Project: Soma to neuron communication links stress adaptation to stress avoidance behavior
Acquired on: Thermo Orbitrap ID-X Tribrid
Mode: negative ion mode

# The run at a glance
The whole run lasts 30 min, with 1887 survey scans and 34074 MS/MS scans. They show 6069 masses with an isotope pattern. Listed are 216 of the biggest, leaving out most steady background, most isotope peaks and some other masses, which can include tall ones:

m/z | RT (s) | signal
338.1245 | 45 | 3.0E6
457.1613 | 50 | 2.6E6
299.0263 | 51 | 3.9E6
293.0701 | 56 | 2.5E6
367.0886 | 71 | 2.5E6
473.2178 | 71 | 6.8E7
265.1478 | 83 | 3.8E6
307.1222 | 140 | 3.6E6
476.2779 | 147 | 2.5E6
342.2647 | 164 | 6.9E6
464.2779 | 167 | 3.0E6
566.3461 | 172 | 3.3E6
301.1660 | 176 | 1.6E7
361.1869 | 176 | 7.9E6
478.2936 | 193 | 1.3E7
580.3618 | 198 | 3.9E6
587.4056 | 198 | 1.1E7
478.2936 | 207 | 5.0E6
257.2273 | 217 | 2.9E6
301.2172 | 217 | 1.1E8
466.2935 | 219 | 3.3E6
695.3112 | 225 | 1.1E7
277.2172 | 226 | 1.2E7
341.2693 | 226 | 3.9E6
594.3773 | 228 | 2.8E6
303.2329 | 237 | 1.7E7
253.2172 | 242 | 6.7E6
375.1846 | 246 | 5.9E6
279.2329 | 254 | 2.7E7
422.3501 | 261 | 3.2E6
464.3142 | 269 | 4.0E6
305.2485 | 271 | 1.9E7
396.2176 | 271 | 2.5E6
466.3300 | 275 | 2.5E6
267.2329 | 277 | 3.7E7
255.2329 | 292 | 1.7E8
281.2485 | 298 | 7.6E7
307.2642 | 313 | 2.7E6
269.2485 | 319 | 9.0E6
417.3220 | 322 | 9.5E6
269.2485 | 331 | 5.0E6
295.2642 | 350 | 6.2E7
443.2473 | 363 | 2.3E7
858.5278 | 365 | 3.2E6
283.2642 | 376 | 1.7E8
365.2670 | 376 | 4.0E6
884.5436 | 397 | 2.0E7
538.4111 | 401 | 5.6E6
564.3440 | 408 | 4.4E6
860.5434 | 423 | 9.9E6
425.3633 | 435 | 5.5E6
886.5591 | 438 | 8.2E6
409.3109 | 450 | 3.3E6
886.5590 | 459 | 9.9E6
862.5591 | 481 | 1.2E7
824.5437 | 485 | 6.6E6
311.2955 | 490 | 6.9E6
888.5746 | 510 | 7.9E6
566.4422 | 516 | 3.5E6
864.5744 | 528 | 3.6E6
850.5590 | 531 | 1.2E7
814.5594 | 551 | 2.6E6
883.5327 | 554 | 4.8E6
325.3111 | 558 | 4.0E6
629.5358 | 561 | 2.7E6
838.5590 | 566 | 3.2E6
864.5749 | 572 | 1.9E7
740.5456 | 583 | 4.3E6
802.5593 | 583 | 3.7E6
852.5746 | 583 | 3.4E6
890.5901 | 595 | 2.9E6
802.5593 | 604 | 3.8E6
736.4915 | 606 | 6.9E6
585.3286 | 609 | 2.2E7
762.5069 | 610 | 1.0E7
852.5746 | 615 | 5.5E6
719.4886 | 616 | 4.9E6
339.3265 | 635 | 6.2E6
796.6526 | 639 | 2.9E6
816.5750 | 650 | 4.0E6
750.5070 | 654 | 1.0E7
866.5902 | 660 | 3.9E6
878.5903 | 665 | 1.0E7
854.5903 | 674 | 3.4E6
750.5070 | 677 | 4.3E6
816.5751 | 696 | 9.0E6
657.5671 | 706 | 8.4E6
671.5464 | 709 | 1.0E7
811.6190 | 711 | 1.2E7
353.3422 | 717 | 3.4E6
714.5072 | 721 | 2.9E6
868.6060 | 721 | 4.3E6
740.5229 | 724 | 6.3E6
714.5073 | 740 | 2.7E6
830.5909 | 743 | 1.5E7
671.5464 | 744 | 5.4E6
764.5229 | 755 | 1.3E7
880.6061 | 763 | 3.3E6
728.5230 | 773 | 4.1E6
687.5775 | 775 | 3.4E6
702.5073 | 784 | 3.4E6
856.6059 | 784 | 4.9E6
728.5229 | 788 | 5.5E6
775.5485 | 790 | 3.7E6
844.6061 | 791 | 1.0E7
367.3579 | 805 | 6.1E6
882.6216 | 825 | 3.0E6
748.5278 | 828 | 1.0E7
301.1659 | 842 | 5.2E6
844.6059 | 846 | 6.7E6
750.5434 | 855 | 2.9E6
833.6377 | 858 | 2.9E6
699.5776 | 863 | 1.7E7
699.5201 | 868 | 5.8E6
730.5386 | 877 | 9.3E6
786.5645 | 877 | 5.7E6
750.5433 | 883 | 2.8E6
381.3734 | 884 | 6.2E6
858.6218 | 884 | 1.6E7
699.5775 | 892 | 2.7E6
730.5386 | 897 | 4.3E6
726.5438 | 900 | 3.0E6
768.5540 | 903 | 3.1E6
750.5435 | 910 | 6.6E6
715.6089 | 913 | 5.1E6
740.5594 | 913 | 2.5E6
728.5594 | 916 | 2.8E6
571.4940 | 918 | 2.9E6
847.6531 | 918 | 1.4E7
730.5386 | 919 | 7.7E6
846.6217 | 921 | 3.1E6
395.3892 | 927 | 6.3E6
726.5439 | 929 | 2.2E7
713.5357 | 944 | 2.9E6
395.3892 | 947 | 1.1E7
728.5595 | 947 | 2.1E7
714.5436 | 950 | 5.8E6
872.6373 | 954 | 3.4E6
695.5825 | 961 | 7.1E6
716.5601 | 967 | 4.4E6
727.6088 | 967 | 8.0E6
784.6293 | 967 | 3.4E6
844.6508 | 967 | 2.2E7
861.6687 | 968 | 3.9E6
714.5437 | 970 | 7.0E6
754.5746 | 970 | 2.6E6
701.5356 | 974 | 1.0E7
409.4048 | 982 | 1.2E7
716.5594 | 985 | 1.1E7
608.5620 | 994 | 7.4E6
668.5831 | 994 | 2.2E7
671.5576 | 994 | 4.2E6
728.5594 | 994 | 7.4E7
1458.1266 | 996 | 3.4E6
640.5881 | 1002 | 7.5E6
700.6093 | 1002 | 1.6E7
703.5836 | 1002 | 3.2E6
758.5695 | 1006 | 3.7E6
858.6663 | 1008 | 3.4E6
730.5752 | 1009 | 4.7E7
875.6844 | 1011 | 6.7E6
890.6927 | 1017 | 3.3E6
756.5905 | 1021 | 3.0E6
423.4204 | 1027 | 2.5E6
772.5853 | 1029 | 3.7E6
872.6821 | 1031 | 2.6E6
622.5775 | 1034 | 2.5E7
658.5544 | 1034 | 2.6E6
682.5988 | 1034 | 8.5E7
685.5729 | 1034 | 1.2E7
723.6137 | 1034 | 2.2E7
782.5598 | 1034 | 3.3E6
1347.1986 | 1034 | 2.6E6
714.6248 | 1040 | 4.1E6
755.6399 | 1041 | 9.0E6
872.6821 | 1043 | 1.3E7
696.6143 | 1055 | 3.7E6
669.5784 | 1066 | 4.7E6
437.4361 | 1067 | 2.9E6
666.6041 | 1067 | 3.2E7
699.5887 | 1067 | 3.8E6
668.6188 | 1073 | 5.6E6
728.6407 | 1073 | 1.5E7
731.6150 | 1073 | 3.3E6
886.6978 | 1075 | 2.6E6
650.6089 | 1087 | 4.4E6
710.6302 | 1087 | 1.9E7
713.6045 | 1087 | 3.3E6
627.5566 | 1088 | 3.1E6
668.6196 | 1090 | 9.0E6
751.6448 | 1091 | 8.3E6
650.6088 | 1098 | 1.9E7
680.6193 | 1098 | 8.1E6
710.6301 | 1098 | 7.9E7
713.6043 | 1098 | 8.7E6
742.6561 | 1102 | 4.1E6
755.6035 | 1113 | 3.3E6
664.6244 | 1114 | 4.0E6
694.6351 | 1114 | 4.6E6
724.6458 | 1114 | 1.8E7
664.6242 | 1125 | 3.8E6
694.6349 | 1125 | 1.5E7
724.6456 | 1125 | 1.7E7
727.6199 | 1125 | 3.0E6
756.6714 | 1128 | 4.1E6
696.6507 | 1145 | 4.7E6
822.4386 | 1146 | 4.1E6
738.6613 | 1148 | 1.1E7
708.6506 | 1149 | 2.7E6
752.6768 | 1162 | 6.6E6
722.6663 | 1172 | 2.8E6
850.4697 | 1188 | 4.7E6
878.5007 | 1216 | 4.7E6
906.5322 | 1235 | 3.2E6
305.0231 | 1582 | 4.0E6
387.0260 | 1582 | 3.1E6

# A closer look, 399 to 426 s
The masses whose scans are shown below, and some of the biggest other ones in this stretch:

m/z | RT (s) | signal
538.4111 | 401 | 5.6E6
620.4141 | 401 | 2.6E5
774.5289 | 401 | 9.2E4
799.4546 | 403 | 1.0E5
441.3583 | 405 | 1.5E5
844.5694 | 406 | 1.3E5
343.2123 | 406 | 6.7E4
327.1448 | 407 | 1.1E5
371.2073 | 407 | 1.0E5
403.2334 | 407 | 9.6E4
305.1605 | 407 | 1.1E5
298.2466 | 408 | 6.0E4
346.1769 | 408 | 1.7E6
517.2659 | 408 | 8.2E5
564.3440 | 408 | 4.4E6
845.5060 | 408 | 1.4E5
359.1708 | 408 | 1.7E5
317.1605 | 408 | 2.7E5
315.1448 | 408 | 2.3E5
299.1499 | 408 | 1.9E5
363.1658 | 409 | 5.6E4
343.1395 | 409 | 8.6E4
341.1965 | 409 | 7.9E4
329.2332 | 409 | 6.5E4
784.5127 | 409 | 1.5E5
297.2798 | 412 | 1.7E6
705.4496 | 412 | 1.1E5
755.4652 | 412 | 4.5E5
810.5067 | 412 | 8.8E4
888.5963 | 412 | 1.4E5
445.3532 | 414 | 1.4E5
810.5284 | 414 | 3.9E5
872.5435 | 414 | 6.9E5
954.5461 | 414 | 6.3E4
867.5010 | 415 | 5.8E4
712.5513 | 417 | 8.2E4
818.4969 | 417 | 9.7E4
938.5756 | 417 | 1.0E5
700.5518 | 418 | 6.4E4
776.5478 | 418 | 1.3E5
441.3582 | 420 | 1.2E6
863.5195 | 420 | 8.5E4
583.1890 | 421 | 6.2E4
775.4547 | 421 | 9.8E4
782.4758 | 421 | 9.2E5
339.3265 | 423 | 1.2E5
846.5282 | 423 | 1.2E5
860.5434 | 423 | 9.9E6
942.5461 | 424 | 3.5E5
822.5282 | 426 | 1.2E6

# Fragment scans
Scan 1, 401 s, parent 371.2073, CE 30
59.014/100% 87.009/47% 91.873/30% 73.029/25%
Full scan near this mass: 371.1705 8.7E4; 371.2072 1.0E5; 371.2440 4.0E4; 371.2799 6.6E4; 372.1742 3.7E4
Peaks explained: 87.009 C3H3O3-, 73.029 C3H5O2-, 59.014 C2H3O2-. Ion formula C19H31O7-; adduct and structure open. (p = 0.96)

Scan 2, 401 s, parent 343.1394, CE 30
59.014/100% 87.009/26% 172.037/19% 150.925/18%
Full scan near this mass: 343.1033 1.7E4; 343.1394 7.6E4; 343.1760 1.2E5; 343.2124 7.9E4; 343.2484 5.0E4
Assigned ions: 87.009 C3H3O3-, 59.014 C2H3O2-. Ion formula C16H23O8-; adduct and structure open. (p = 0.97)

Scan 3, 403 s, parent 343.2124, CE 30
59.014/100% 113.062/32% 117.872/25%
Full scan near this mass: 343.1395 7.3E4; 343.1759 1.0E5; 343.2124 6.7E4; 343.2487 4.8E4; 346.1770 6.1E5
Ion formula C18H31O6-; adduct and structure open. (p = 0.94)

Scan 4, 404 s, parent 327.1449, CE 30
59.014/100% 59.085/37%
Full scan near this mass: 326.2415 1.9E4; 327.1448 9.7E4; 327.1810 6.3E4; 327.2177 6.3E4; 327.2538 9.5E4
Ion formula probably C16H23O7-. This scan alone may not settle the call. (p = 0.80) The spectrum may be mixed.

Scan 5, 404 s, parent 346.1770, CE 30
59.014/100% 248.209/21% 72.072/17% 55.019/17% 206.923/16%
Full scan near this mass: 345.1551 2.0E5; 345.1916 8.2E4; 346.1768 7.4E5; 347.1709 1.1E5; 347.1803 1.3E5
Assigned product ions: 59.014 C2H3O2-, 55.019 C3H3O-. Ion formula probably C18H24N3O4-. (p = 0.72)

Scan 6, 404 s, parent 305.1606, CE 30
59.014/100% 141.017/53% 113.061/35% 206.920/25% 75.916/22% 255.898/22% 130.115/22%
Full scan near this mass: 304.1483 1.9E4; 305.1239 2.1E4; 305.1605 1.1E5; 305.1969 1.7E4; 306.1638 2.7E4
Ion formula C14H25O7-; adduct and structure open. This scan alone may not settle the call.

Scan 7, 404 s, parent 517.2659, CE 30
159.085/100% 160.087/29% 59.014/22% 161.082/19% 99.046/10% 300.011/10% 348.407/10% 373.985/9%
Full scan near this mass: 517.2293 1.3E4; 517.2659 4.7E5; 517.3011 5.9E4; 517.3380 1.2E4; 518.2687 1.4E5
No confident formula. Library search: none.

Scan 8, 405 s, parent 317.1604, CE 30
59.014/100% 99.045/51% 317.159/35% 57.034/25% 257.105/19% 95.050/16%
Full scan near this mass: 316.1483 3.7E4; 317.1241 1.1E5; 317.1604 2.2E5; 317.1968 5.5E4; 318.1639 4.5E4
Ion formula probably C15H25O7-. (p = 0.56)

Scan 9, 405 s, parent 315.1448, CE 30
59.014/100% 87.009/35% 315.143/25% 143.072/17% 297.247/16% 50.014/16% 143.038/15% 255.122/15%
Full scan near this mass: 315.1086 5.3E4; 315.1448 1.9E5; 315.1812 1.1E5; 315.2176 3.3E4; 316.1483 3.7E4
Ion formula probably C15H23O7-. This scan alone may not settle the call. (p = 0.82) The spectrum may be mixed.

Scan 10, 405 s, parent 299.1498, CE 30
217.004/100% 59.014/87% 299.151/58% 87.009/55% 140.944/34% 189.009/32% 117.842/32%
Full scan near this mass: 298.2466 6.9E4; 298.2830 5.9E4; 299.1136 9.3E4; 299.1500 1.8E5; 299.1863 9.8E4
Ion formula probably C15H23O6-. This scan alone may not settle the call. The spectrum may be mixed.

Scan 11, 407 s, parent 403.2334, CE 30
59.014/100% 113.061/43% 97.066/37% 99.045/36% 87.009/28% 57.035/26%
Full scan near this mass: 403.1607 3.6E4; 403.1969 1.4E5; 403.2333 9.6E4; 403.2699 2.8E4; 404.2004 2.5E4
Peaks explained: 113.061 C6H9O2-, 99.045 C5H7O2-, 97.066 C6H9O-, 59.014 C2H3O2-. Ion formula C20H35O8-; adduct and structure open. (p = 0.98)

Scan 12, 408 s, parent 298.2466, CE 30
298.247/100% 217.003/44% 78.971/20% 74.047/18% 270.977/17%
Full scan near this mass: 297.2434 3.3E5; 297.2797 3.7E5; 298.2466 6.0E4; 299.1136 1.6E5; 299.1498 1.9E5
Ion formula probably C18H33O3-. The selected precursor is its M+1 isotope peak. The spectrum may be mixed.

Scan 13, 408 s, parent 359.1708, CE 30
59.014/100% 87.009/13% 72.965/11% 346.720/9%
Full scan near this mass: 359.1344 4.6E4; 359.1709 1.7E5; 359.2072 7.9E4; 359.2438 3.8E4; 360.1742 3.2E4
Peaks explained: 87.009 C3H3O3-, 59.014 C2H3O2-. Ion formula C17H27O8-; adduct and structure open. (p = 0.93)

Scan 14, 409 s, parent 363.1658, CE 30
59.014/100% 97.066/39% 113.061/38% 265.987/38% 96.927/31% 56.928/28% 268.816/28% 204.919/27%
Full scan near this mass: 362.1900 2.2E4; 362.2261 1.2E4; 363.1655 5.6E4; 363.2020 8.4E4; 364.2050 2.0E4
Ion formula probably C16H27O9-. This scan alone may not settle the call. (p = 0.90) The spectrum may be mixed.

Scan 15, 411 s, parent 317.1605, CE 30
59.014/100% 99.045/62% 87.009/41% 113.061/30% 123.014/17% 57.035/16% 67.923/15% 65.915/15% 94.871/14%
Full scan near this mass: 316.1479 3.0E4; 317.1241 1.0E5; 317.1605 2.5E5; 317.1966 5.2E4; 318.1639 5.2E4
Assigned ions: 99.045 C5H7O2-, 87.009 C3H3O3-, 59.014 C2H3O2-. Ion formula C15H25O7-; adduct and structure open. (p = 0.92)

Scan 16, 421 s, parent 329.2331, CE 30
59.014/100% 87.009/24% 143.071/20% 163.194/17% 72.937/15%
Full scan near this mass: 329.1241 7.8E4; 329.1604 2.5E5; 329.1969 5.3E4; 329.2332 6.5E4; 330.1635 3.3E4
Assigned product ions: 87.009 C3H3O3-, 59.014 C2H3O2-. Ion formula probably C18H33O5-. (p = 0.57) The spectrum may be mixed.

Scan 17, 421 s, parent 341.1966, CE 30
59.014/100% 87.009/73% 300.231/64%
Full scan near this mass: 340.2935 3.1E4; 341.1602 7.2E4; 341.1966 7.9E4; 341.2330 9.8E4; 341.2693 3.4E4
Peaks explained: 87.009 C3H3O3-, 59.014 C2H3O2-. Ion formula C18H29O6-; adduct and structure open. (p = 0.93)

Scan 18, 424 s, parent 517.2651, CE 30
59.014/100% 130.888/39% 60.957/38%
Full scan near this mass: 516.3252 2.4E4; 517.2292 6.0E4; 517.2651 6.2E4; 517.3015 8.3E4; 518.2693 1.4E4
Ion formula probably C25H41O11-. This ion alone may not settle the call. (p = 0.78) The spectrum may be mixed.

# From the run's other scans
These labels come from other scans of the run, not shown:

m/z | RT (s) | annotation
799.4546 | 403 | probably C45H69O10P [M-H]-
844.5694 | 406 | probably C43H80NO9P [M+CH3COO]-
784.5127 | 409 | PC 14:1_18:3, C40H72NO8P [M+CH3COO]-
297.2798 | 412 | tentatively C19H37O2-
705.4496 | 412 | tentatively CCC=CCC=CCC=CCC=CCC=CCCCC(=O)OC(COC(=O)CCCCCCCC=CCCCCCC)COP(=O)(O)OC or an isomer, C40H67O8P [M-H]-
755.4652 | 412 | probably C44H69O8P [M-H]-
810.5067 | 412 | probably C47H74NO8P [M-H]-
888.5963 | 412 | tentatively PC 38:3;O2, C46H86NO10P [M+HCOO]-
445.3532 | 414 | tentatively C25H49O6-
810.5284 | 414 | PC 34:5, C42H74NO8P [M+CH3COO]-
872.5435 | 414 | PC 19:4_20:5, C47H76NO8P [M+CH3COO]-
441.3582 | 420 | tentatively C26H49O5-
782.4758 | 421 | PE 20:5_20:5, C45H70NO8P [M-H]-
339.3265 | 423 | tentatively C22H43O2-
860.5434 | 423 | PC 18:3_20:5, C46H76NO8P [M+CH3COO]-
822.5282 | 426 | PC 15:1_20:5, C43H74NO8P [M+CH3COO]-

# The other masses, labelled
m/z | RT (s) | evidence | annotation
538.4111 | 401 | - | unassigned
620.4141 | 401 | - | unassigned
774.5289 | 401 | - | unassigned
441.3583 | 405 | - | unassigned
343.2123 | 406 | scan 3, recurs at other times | C18H31O6- (perhaps background, or a peak's tail)
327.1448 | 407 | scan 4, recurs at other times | tentatively C16H23O7- (the spectrum may be mixed) (perhaps background, or a peak's tail)
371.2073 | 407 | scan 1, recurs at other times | C19H31O7- (perhaps background, or a peak's tail)
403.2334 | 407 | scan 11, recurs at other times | C20H35O8- (perhaps background, or a peak's tail)
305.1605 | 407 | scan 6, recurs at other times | probably C14H25O7- (perhaps background, or a peak's tail)
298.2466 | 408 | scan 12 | perhaps an isotope peak of C18H33O3-
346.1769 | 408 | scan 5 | tentatively C18H24N3O4-
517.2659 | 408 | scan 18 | tentatively C25H41O11- (the spectrum may be mixed)
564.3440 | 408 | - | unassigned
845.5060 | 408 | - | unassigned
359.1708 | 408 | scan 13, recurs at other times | C17H27O8- (perhaps background, or a peak's tail)
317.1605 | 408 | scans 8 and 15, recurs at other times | tentatively C15H25O7- (perhaps background, or a peak's tail)
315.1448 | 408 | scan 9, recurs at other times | tentatively C15H23O7- (the spectrum may be mixed) (perhaps background, or a peak's tail)
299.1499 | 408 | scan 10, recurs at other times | tentatively C15H23O6- (the spectrum may be mixed) (perhaps background, or a peak's tail)
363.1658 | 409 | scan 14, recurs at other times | tentatively C16H27O9- (the spectrum may be mixed) (perhaps background, or a peak's tail)
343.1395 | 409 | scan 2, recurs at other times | C16H23O8- (perhaps background, or a peak's tail)
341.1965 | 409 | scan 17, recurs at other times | C18H29O6- (perhaps background, or a peak's tail)
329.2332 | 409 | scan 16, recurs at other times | tentatively C18H33O5- (the spectrum may be mixed) (perhaps background, or a peak's tail)
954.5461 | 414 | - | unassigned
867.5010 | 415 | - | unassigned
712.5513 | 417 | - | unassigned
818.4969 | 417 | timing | probably [M-H+HCOONa]- of the molecule that gives 810.5284 (PC 34:5)
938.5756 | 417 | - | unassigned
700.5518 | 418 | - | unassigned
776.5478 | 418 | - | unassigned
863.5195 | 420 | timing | probably [M+NO3]- of the molecule that gives 860.5434 (PC 18:3_20:5)
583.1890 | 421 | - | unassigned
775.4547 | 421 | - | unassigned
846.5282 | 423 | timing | probably [M+HCOO]- of the molecule that gives 860.5434 (PC 18:3_20:5)
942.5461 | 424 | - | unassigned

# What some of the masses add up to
- At 414 s, 2 masses probably come from one molecule, PC 34:5 (C42H74NO8P): 810.5284 [M+CH3COO]- and 818.4969 [M-H+HCOONa]-.
- At 423 s, 3 masses probably come from one molecule, PC 18:3_20:5 (C46H76NO8P): 860.5434 [M+CH3COO]-, 846.5282 [M+HCOO]- and 863.5195 [M+NO3]-.